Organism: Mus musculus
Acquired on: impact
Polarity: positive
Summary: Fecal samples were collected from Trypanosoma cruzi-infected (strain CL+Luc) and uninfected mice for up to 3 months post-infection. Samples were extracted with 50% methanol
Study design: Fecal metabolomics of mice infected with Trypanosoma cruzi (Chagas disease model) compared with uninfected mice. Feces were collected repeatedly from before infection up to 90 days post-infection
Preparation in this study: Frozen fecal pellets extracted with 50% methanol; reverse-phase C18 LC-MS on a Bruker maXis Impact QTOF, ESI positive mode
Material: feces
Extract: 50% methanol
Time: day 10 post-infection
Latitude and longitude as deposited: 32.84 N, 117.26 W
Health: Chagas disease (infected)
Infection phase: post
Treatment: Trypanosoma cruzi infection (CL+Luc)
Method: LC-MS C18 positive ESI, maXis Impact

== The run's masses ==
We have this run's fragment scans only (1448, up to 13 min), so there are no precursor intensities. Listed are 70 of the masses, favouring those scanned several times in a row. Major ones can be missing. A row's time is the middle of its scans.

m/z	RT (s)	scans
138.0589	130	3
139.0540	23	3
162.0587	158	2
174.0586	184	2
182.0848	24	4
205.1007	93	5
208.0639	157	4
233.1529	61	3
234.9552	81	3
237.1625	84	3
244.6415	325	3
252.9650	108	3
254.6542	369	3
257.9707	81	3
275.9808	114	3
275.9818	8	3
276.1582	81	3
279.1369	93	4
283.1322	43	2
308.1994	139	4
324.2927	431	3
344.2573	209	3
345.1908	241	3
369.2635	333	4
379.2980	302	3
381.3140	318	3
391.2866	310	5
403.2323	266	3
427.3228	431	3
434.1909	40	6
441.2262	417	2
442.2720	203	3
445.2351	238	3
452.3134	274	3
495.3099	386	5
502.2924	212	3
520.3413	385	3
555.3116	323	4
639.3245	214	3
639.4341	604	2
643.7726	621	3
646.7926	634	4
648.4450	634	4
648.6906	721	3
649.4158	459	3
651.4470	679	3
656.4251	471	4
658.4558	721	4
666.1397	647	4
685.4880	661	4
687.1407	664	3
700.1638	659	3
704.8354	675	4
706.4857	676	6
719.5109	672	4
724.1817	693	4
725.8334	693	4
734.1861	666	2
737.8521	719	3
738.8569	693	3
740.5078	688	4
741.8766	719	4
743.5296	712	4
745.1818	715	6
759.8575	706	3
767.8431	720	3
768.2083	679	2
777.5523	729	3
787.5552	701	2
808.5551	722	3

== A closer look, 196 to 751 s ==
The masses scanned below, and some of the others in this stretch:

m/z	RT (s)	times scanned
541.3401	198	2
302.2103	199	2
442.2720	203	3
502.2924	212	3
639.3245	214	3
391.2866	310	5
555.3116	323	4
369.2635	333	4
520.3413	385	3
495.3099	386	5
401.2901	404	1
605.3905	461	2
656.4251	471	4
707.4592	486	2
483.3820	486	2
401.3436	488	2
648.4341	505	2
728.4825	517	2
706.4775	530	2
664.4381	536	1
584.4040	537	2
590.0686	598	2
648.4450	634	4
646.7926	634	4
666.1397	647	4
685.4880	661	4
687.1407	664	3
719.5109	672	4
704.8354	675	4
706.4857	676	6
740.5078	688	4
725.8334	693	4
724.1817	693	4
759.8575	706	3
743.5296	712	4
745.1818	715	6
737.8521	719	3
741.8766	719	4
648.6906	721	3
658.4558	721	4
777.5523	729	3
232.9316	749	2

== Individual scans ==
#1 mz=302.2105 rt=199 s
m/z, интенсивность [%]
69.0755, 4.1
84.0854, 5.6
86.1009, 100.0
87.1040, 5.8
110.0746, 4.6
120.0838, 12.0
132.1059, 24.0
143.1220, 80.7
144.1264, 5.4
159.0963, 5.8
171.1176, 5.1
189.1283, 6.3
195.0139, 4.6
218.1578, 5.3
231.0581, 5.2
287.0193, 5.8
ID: Best ion formula, uncertain: C14H28N3O4+. Some main peaks are unassigned, so the spectrum may be mixed.

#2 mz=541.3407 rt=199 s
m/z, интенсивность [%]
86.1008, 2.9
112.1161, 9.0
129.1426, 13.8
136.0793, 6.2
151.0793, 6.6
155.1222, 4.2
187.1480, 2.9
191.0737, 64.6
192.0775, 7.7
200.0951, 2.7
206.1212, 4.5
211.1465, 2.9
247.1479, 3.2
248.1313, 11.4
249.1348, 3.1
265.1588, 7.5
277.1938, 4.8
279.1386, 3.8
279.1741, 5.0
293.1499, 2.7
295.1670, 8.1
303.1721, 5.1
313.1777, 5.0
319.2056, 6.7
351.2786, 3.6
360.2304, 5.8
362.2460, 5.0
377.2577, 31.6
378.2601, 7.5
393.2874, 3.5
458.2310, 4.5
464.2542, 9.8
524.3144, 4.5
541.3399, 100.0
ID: C30H45N4O5+; most likely C30H44N4O5 as [M+H]+. No structure assigned.
Fragment ions:
  541.3399 C30H45N4O5+ (precursor)
  524.3144 C30H42N3O5+ loss of NH3
  464.2542 C27H34N3O4+
  393.2874 C21H37N4O3+
  377.2577 C20H33N4O3+
  362.2460 C20H32N3O3+
  360.2304 C20H30N3O3+
  351.2786 C19H35N4O2+
  313.1777 C15H25N2O5+
  303.1721 C17H23N2O3+
  295.1670 C15H23N2O4+
  293.1499 C15H21N2O4+
  279.1386 C19H19O2+
  277.1938 C16H25N2O2+
  248.1313 C14H18NO3+
  247.1479 C19H19+
  211.1465 C11H19N2O2+
  191.0737 C14H9N+•
  187.1480 C14H19+

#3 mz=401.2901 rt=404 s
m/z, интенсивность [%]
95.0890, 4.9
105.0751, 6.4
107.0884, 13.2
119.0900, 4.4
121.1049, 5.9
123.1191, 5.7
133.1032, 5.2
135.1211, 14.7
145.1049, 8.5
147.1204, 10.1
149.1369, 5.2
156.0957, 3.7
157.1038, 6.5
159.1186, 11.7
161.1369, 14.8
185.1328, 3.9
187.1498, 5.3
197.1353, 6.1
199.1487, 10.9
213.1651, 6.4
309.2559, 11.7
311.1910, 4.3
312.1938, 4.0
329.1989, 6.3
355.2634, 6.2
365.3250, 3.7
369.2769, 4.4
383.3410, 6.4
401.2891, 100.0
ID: No confident formula. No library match.

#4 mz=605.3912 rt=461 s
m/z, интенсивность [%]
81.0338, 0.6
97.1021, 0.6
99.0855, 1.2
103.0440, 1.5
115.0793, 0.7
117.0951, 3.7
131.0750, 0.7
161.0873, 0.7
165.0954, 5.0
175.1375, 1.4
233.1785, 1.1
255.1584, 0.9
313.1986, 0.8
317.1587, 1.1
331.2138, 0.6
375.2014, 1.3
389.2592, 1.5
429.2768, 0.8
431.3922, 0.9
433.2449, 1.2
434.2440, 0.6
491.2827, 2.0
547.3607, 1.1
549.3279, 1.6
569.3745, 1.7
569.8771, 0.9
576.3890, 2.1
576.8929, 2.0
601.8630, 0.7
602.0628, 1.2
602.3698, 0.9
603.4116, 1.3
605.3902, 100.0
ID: Losses from the precursor: C4H8 to 549.3279. No confident formula. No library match.

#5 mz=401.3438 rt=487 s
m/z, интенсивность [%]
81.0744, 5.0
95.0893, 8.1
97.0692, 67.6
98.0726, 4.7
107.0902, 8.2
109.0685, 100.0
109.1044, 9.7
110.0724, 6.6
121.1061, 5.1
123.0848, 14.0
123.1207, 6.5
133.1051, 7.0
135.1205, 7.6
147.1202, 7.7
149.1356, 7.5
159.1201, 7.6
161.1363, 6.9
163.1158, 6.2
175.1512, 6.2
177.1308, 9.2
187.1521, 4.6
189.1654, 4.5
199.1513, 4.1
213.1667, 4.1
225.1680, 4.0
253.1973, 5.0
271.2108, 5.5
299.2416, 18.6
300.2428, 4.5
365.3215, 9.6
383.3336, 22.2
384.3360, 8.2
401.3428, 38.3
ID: C27H45O2+; most likely C27H44O2 as [M+H]+. No structure assigned. Some main peaks are unassigned, so the spectrum may be mixed.

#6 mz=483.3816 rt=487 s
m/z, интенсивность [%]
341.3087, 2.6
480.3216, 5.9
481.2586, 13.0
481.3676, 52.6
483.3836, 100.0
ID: Best ion formula, uncertain: C30H52NaO3+. A better scan would help confirm this.

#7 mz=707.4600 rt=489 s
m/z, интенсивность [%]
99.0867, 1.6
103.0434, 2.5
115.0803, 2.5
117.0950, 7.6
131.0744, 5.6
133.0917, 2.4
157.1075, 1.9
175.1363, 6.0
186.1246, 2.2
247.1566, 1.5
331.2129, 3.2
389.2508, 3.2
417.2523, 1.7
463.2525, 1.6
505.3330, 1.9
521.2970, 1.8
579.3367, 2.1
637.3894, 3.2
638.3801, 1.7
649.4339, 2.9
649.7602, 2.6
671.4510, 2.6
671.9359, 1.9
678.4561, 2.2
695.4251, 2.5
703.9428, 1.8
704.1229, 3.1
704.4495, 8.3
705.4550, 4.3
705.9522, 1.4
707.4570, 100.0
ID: Best ion formula, uncertain: C34H68NaO13+. A better scan would help confirm this.

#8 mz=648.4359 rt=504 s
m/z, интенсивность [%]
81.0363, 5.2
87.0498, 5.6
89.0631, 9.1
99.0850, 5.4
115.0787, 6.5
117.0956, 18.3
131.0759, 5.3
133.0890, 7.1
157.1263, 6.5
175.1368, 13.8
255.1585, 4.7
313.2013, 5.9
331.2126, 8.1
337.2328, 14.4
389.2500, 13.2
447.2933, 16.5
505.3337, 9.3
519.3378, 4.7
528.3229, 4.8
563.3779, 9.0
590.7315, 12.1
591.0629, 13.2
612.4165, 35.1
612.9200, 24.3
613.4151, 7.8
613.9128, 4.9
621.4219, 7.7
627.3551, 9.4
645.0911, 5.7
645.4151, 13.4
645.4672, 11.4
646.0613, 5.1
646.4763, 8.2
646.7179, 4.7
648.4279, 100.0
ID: Losses from the precursor: HCN to 621.4219, 2 H2O to 612.4165. No confident formula. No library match.

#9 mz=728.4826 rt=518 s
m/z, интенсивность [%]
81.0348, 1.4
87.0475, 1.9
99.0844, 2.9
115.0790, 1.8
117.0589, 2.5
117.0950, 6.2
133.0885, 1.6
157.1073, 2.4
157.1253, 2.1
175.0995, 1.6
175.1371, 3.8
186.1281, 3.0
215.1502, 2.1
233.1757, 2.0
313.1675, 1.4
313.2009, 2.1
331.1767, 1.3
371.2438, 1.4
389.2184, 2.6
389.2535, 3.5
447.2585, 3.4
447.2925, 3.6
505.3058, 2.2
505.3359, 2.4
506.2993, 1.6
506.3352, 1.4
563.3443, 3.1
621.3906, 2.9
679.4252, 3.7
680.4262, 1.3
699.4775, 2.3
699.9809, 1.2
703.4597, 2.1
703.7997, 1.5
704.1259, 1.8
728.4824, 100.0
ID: No confident formula. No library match.

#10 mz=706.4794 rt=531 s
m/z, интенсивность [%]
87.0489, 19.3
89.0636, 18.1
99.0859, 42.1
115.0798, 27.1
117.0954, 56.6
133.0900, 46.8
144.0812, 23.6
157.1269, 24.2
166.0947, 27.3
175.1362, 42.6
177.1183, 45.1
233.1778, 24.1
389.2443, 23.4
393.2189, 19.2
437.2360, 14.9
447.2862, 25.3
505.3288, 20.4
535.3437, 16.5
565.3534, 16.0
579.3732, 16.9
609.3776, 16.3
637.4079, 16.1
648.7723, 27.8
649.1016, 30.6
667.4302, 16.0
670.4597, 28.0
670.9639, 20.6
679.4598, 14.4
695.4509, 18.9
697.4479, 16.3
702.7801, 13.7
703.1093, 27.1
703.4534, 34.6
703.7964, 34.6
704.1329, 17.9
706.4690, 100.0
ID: Losses from the precursor: 2 H2O to 670.4597. No confident formula. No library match.

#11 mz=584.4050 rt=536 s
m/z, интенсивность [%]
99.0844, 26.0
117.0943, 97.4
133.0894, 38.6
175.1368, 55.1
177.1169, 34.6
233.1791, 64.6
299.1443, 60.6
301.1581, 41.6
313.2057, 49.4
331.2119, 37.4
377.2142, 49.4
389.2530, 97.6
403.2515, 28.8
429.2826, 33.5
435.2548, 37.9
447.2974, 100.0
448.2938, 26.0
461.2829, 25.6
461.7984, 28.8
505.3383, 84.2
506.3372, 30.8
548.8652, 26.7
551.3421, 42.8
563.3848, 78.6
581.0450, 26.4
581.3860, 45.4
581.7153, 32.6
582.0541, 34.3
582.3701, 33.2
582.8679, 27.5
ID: Best ion formula, uncertain: C28H58NO11+. The call may need more than this one scan. Some main peaks are unassigned, so the spectrum may be mixed.

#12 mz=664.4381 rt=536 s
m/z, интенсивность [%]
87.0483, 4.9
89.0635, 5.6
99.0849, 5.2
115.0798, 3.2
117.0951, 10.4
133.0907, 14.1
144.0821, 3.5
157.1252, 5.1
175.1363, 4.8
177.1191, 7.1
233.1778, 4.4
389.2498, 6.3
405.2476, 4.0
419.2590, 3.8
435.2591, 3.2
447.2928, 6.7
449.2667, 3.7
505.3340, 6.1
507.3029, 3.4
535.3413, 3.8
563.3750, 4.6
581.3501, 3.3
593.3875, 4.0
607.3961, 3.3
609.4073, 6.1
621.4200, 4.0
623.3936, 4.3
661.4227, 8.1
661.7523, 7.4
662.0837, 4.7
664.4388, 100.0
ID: Best ion formula, uncertain: C30H66NO12S+. The call may need more than this one scan.

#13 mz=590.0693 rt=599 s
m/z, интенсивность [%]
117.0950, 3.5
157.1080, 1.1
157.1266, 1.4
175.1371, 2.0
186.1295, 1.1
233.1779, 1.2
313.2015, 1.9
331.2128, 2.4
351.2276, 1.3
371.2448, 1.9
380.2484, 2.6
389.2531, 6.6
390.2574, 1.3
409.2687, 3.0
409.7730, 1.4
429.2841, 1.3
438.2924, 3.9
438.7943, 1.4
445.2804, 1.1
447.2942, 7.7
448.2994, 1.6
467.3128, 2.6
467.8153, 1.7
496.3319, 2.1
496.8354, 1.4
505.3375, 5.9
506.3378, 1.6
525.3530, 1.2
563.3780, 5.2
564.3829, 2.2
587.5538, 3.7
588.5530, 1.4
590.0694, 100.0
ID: Reads as inorganic or metal-containing ion. A better scan would help confirm this.

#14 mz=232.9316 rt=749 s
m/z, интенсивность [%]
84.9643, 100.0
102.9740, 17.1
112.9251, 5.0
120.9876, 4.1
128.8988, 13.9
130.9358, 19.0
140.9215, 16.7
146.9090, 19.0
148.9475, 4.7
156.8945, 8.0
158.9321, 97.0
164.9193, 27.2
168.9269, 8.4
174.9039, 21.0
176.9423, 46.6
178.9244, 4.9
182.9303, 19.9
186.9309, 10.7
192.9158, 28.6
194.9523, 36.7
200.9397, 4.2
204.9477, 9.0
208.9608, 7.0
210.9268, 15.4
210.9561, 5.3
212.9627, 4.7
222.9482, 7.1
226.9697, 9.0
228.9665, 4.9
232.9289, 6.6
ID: Reads as inorganic or metal-containing ion.

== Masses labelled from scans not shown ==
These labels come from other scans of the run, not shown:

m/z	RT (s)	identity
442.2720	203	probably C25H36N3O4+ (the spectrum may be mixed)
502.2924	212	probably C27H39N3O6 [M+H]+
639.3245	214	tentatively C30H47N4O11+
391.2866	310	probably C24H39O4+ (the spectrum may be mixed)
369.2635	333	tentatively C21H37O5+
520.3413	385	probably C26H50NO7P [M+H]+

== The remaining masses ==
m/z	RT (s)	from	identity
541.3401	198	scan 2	probably C30H44N4O5 [M+H]+
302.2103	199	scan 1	tentatively C14H28N3O4+ (the spectrum may be mixed)
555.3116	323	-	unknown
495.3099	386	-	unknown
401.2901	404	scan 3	unknown
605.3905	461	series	probably a PEG-type polymer or detergent, in a series 44.026 Da apart in neutral mass
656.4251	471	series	probably a PEG-type polymer or detergent, in a series 44.026 Da apart in neutral mass
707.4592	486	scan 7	tentatively C34H68NaO13+, in a PEG-type series, so probably a contaminant
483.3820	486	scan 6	tentatively C30H52NaO3+
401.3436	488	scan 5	probably C27H44O2 [M+H]+ (the spectrum may be mixed)
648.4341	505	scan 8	unknown
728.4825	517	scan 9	unknown
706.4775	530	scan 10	unknown
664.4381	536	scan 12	tentatively C30H66NO12S+, in a PEG-type series, so probably a contaminant
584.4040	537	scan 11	tentatively C28H58NO11+ (the spectrum may be mixed)
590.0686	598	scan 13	probably an inorganic or metal-containing ion
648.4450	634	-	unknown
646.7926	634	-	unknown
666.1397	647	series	probably a PEG-type polymer or detergent, in a series 44.026 Da apart in neutral mass
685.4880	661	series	probably a PEG-type polymer or detergent, in a series 44.026 Da apart in neutral mass
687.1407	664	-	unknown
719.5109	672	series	probably a PEG-type polymer or detergent, in a series 44.026 Da apart in neutral mass
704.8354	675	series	probably a PEG-type polymer or detergent, in a series 44.026 Da apart in neutral mass
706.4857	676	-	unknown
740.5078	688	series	probably a PEG-type polymer or detergent, in a series 44.026 Da apart in neutral mass
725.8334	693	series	probably a PEG-type polymer or detergent, in a series 44.026 Da apart in neutral mass
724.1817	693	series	probably a PEG-type polymer or detergent, in a series 44.026 Da apart in neutral mass
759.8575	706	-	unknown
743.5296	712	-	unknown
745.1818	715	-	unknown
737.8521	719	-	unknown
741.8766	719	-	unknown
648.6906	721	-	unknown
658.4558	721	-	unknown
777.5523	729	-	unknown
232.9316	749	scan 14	probably an inorganic or metal-containing ion